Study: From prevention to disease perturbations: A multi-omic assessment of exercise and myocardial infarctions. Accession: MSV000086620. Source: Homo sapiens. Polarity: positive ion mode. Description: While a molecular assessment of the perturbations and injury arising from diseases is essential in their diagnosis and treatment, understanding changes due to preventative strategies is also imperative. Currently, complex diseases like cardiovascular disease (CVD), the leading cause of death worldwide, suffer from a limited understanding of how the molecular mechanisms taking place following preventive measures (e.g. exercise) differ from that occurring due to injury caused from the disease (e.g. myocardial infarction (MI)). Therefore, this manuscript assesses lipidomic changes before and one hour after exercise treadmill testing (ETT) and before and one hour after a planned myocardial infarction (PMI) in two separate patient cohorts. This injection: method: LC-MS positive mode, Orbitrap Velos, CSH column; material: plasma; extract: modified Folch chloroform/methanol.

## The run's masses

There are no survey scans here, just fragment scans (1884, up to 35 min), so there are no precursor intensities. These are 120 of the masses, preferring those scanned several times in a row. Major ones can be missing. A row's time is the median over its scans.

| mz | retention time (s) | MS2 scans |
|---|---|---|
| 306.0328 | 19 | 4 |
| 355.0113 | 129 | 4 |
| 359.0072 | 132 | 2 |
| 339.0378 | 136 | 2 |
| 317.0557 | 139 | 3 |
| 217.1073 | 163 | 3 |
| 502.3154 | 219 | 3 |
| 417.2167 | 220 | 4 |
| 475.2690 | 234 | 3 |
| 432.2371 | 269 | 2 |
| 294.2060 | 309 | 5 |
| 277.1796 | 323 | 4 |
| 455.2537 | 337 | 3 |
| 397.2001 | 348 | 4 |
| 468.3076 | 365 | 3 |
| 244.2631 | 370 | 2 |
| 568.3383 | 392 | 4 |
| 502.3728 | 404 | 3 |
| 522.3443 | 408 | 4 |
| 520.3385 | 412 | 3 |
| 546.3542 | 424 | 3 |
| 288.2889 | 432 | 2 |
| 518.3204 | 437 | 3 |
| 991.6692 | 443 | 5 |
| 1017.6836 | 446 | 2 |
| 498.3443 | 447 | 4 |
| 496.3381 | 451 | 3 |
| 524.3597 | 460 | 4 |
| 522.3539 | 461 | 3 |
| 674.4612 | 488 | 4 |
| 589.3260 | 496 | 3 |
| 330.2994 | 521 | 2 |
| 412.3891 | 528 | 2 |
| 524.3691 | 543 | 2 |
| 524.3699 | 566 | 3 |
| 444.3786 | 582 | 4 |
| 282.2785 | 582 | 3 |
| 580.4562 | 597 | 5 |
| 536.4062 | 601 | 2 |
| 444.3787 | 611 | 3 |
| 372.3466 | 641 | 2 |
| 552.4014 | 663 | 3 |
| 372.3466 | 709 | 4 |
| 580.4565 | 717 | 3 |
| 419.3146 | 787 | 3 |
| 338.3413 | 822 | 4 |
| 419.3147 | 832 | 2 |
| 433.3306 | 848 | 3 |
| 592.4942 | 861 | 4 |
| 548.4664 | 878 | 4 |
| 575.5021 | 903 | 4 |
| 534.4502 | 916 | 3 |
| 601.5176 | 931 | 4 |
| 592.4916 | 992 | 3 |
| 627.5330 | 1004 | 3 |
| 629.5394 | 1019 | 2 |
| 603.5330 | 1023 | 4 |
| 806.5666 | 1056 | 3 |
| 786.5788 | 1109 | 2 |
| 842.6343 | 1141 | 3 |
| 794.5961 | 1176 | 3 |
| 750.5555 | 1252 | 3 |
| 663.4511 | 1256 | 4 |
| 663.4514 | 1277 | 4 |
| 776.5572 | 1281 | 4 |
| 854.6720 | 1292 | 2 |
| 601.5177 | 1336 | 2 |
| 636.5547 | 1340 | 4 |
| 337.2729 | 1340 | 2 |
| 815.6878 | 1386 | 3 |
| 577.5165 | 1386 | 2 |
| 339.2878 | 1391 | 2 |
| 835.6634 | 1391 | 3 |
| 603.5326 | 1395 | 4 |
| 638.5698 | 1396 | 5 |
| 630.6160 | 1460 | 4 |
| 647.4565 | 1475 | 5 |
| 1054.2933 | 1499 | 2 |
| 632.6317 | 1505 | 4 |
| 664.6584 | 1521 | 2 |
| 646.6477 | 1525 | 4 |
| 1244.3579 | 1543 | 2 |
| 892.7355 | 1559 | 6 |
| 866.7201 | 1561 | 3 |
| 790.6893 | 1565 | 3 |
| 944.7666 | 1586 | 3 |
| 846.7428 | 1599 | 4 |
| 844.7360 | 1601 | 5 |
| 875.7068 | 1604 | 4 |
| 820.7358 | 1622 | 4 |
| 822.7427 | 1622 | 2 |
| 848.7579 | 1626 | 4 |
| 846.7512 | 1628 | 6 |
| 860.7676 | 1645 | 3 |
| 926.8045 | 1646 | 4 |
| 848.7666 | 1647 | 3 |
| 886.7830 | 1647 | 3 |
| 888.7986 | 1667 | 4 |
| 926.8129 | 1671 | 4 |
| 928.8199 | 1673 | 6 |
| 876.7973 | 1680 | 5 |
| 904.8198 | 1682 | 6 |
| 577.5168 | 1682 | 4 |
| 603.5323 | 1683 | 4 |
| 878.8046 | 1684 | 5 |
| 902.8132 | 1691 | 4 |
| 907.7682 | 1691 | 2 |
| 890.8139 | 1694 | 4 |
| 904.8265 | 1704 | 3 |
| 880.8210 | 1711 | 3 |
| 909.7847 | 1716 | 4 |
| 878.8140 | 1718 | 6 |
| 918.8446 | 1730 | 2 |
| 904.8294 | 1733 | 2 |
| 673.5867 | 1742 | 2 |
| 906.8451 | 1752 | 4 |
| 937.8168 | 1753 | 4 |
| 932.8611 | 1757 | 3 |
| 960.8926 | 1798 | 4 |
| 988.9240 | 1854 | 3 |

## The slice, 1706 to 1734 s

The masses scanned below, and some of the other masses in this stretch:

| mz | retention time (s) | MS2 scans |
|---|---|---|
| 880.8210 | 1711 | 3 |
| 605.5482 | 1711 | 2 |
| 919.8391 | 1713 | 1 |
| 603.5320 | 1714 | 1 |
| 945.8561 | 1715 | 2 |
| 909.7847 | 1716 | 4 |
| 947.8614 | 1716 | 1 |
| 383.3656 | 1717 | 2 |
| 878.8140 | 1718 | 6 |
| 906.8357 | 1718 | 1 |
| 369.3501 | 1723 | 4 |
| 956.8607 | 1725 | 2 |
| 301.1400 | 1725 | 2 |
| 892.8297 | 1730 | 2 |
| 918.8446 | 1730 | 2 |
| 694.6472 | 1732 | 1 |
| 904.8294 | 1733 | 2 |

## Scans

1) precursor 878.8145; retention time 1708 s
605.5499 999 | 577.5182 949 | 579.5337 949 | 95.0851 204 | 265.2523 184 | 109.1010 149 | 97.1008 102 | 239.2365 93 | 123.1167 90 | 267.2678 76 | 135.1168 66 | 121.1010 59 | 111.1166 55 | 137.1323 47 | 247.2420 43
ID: Level 3: TG 52:1 | C55H104O6 | [M+NH4]+. Sum composition; the individual chains are not resolved.
Assigned peaks: 95.0851: C7H11+; 97.1008: C7H13+; 109.1010: C8H13+; 111.1166: C8H15+; 121.1010: C9H13+; 123.1167: C9H15+; 135.1168: C10H15+; 137.1323: C10H17+; 239.2365: C16H31O+; 247.2420: C18H31+; 265.2523: C18H33O+; 267.2678: C18H35O+; 577.5182: C37H69O4+; 579.5337: C37H71O4+; 605.5499: C39H73O4+

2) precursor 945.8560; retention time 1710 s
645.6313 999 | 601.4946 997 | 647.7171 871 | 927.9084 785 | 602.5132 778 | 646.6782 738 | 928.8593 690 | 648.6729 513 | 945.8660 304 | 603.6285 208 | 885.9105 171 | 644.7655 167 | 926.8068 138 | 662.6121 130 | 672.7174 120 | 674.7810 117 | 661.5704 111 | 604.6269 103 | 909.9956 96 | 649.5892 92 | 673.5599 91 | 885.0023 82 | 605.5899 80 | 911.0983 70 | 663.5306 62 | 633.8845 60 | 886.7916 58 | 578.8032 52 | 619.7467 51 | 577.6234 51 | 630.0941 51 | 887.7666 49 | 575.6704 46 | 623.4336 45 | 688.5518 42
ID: Best ion formula, uncertain: C59H113N2O6+. Another ion of the same compound would help confirm this.

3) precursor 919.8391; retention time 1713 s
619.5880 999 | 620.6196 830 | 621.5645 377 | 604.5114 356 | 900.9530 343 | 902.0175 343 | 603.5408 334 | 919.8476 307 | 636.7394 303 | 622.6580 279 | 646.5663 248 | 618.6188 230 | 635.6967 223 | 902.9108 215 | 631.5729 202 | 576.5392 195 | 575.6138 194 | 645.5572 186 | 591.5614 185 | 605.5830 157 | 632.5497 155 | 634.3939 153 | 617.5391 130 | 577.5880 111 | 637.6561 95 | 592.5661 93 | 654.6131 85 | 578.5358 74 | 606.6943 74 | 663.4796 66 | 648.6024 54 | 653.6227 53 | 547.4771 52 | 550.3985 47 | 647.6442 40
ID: Best ion formula, uncertain: C57H111N2O6+. This scan alone may not settle the call.

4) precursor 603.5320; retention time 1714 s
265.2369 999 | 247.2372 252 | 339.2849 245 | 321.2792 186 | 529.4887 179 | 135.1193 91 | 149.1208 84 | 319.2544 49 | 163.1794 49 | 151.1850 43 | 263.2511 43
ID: Best ion formula, uncertain: C39H71O4+. Much of the strong signal is not assigned to this ion.

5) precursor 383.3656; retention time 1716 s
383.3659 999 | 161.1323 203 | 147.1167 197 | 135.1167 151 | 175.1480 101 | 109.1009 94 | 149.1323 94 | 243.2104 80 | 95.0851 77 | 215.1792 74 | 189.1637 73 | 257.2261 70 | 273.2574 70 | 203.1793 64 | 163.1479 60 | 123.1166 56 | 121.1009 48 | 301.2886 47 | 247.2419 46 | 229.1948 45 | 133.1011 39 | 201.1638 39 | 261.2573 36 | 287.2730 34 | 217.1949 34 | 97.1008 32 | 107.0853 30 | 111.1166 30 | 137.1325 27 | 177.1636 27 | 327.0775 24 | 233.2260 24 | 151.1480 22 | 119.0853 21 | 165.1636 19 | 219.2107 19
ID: The ion is C28H47+. Estimated probability 1.00. Class: Steroids and steroid derivatives.
Assigned peaks: 95.0851: C7H11+; 97.1008: C7H13+; 107.0853: C8H11+; 109.1009: C8H13+; 111.1166: C8H15+; 119.0853: C9H11+; 121.1009: C9H13+; 123.1166: C9H15+; 133.1011: C10H13+; 135.1167: C10H15+; 137.1325: C10H17+; 147.1167: C11H15+; 149.1323: C11H17+; 151.1480: C11H19+; 161.1323: C12H17+; 163.1479: C12H19+; 165.1636: C12H21+; 175.1480: C13H19+; 177.1636: C13H21+; 189.1637: C14H21+; 201.1638: C15H21+; 203.1793: C15H23+; 215.1792: C16H23+; 217.1949: C16H25+; 219.2107: C16H27+; 229.1948: C17H25+; 233.2260: C17H29+; 243.2104: C18H27+; 247.2419: C18H31+; 257.2261: C19H29+; 261.2573: C19H33+; 273.2574: C20H33+; 287.2730: C21H35+; 301.2886: C22H37+; 383.3659: precursor

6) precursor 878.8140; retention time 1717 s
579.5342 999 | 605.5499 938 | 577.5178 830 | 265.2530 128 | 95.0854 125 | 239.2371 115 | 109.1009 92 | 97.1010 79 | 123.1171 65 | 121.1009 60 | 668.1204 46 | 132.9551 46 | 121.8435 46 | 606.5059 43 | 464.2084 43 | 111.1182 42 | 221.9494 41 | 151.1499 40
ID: [M+NH4]+ of TG 52:1, C55H104O6 (rule-based lipid annotation). Only the total of carbons and double bonds is known.
Assigned peaks: 95.0854: C7H11+; 97.1010: C7H13+; 109.1009: C8H13+; 121.1009: C9H13+; 123.1171: C9H15+; 239.2371: C16H31O+; 265.2530: C18H33O+; 577.5178: C37H69O4+; 579.5342: C37H71O4+; 605.5499: C39H73O4+

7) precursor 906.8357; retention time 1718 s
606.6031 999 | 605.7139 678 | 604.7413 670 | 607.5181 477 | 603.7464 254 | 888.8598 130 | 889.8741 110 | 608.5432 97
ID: Best ion formula, uncertain: C57H110NO6+. The selected precursor is its M+2 isotope peak.

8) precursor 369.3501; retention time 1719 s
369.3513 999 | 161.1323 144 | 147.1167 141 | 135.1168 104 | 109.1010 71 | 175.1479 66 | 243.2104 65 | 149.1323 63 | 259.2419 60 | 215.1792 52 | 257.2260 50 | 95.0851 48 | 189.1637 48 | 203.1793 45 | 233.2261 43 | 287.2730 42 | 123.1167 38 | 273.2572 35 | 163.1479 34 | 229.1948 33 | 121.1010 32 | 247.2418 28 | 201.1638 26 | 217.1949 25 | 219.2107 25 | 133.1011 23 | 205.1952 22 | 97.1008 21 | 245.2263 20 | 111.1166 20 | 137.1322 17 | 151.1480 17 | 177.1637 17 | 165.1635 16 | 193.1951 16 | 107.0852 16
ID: The ion is C27H45+. Estimated probability 1.00. Class: Steroids and steroid derivatives.
Assigned peaks: 95.0851: C7H11+; 97.1008: C7H13+; 107.0852: C8H11+; 109.1010: C8H13+; 111.1166: C8H15+; 121.1010: C9H13+; 123.1167: C9H15+; 133.1011: C10H13+; 135.1168: C10H15+; 137.1322: C10H17+; 147.1167: C11H15+; 149.1323: C11H17+; 151.1480: C11H19+; 161.1323: C12H17+; 163.1479: C12H19+; 165.1635: C12H21+; 175.1479: C13H19+; 177.1637: C13H21+; 189.1637: C14H21+; 193.1951: C14H25+; 201.1638: C15H21+; 203.1793: C15H23+; 205.1952: C15H25+; 215.1792: C16H23+; 217.1949: C16H25+; 219.2107: C16H27+; 229.1948: C17H25+; 233.2261: C17H29+; 243.2104: C18H27+; 245.2263: C18H29+; 247.2418: C18H31+; 257.2260: C19H29+; 259.2419: C19H31+; 273.2572: C20H33+; 287.2730: C21H35+; 369.3513: precursor

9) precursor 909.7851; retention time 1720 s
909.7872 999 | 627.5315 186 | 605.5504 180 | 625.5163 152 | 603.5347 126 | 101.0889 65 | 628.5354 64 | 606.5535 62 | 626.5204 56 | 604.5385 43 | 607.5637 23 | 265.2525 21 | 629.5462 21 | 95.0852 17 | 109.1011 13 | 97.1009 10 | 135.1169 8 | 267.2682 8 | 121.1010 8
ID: Ion C57H106NaO6+, likely [M+Na]+ of C57H106O6; structure open. Estimated probability 0.94. Class: Glycerolipids.
Assigned peaks: 95.0852: C7H11+; 97.1009: C7H13+; 109.1011: C8H13+; 121.1010: C9H13+; 135.1169: C10H15+; 265.2525: C18H33O+; 267.2682: C18H35O+; 603.5347: C39H71O4+; 605.5504: C39H73O4+; 625.5163: C39H70NaO4+; 629.5462: C39H74NaO4+; 909.7872: precursor

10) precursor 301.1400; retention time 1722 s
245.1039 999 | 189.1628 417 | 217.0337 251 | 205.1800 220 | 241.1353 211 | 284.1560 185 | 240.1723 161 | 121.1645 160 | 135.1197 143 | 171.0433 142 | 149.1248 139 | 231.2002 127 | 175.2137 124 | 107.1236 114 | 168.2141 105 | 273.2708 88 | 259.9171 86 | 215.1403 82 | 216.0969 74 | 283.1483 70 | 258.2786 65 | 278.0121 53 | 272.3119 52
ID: Best ion formula, uncertain: C16H22NaO4+. This scan alone may not settle the call.

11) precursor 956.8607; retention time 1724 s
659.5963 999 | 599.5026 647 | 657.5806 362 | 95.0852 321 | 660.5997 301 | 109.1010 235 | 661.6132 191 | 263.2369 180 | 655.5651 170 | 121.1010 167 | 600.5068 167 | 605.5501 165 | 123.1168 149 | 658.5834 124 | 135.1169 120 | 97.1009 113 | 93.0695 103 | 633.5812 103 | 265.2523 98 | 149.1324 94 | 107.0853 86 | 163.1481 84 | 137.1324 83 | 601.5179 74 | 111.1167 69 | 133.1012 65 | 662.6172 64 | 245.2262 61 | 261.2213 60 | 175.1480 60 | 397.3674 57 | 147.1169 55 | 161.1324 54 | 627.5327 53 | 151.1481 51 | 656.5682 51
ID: [M+NH4]+ of TG 58:4, C61H110O6 (rule-based lipid annotation).
Assigned peaks: 93.0695: C7H9+; 95.0852: C7H11+; 97.1009: C7H13+; 107.0853: C8H11+; 109.1010: C8H13+; 111.1167: C8H15+; 121.1010: C9H13+; 123.1168: C9H15+; 133.1012: C10H13+; 135.1169: C10H15+; 137.1324: C10H17+; 147.1169: C11H15+; 149.1324: C11H17+; 151.1481: C11H19+; 161.1324: C12H17+; 163.1481: C12H19+; 175.1480: C13H19+; 245.2262: C18H29+; 261.2213: C18H29O+; 263.2369: C18H31O+; 265.2523: C18H33O+; 397.3674: C25H49O3+; 599.5026: C39H67O4+; 601.5179: C39H69O4+; 605.5501: C39H73O4+; 627.5327: C41H71O4+; 633.5812: C41H77O4+; 655.5651: C43H75O4+; 657.5806: C43H77O4+; 659.5963: C43H79O4+; 661.6132: C43H81O4+

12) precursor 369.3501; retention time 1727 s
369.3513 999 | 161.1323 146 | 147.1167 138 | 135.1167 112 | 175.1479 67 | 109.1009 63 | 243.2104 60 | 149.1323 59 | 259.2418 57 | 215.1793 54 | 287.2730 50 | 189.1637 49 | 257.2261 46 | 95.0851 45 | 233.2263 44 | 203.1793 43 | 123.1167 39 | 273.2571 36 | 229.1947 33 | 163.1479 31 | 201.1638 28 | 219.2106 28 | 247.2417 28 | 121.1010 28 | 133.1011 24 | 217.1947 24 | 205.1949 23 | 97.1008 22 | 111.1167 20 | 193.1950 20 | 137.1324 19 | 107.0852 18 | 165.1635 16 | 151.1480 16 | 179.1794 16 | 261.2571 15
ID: The ion is C27H45+. Estimated probability 1.00. Class: Steroids and steroid derivatives.
Assigned peaks: 95.0851: C7H11+; 97.1008: C7H13+; 107.0852: C8H11+; 109.1009: C8H13+; 111.1167: C8H15+; 121.1010: C9H13+; 123.1167: C9H15+; 133.1011: C10H13+; 135.1167: C10H15+; 137.1324: C10H17+; 147.1167: C11H15+; 149.1323: C11H17+; 151.1480: C11H19+; 161.1323: C12H17+; 163.1479: C12H19+; 165.1635: C12H21+; 175.1479: C13H19+; 179.1794: C13H23+; 189.1637: C14H21+; 193.1950: C14H25+; 201.1638: C15H21+; 203.1793: C15H23+; 205.1949: C15H25+; 215.1793: C16H23+; 217.1947: C16H25+; 219.2106: C16H27+; 229.1947: C17H25+; 233.2263: C17H29+; 243.2104: C18H27+; 247.2417: C18H31+; 257.2261: C19H29+; 259.2418: C19H31+; 261.2571: C19H33+; 273.2571: C20H33+; 287.2730: C21H35+; 369.3513: precursor

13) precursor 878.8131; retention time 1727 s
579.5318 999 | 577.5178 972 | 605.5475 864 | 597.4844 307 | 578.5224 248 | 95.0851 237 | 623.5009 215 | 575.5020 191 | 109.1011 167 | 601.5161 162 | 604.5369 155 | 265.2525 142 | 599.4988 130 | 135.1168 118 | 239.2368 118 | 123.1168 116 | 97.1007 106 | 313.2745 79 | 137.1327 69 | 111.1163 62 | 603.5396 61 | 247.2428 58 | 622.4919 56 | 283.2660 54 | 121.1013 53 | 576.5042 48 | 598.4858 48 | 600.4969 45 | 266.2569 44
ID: [M+NH4]+ of TG 52:1, C55H104O6 (rule-based lipid annotation).
Assigned peaks: 95.0851: C7H11+; 97.1007: C7H13+; 109.1011: C8H13+; 111.1163: C8H15+; 121.1013: C9H13+; 123.1168: C9H15+; 135.1168: C10H15+; 137.1327: C10H17+; 239.2368: C16H31O+; 247.2428: C18H31+; 265.2525: C18H33O+; 313.2745: C19H37O3+; 577.5178: C37H69O4+; 579.5318: C37H71O4+; 605.5475: C39H73O4+

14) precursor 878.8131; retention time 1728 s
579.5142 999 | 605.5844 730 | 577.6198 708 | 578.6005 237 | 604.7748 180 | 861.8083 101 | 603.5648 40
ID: Best ion formula, uncertain: C55H108NO6+.

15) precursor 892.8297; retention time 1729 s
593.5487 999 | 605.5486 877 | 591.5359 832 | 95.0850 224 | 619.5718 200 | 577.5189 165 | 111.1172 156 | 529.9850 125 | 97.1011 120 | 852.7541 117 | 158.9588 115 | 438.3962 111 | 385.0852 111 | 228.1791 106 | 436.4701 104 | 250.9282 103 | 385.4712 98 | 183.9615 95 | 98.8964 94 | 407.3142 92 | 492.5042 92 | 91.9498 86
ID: triacylglycerol; TG 53:1; C56H106O6; [M+NH4]+. Sum composition; the individual chains are not resolved.
Assigned peaks: 95.0850: C7H11+; 97.1011: C7H13+; 111.1172: C8H15+; 407.3142: C25H43O4+; 577.5189: C37H69O4+; 591.5359: C38H71O4+; 593.5487: C38H73O4+; 605.5486: C39H73O4+

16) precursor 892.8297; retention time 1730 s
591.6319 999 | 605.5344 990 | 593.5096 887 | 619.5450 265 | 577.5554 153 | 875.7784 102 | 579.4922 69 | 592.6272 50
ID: Best ion formula, uncertain: C56H110NO6+.

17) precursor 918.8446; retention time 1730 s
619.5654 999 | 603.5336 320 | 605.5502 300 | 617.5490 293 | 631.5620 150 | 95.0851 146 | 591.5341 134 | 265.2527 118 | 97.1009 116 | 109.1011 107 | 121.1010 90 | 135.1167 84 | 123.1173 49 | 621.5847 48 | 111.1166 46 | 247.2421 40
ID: triacylglycerol; TG 55:2; C58H108O6; [M+NH4]+. Only the total of carbons and double bonds is known.
Assigned peaks: 95.0851: C7H11+; 97.1009: C7H13+; 109.1011: C8H13+; 111.1166: C8H15+; 121.1010: C9H13+; 123.1173: C9H15+; 135.1167: C10H15+; 247.2421: C18H31+; 265.2527: C18H33O+; 591.5341: C38H71O4+; 603.5336: C39H71O4+; 605.5502: C39H73O4+; 617.5490: C40H73O4+; 619.5654: C40H75O4+

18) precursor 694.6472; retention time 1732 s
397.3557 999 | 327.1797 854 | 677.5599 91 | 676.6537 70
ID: Best ion formula, uncertain: C47H84NO2+. This scan alone may not settle the call. Much of the strong signal is not assigned to this ion.

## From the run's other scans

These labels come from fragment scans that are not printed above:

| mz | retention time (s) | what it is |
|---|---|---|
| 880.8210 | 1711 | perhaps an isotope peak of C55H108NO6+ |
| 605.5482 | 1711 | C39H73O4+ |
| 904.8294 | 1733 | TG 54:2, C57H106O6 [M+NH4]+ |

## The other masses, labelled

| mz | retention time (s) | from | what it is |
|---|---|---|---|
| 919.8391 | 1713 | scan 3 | tentatively C57H111N2O6+ |
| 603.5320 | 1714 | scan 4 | tentatively C39H71O4+ (the spectrum may be mixed) |
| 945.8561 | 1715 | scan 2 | tentatively C59H113N2O6+ |
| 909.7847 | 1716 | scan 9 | probably C57H106O6 [M+Na]+ |
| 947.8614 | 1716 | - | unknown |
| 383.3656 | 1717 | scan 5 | C28H47+ |
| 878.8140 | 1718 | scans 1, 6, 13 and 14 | TG 52:1, C55H104O6 [M+NH4]+ |
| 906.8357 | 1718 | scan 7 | perhaps an isotope peak of C57H110NO6+ |
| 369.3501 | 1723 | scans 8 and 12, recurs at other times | C27H45+ (perhaps background, or a peak's tail) |
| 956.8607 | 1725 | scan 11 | TG 58:4, C61H110O6 [M+NH4]+ |
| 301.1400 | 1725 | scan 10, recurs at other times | tentatively C16H22NaO4+ (perhaps background, or a peak's tail) |
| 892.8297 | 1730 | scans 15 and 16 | TG 53:1, C56H106O6 [M+NH4]+ |
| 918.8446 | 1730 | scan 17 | TG 55:2, C58H108O6 [M+NH4]+ |
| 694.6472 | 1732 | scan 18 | tentatively C47H84NO2+ (the spectrum may be mixed) |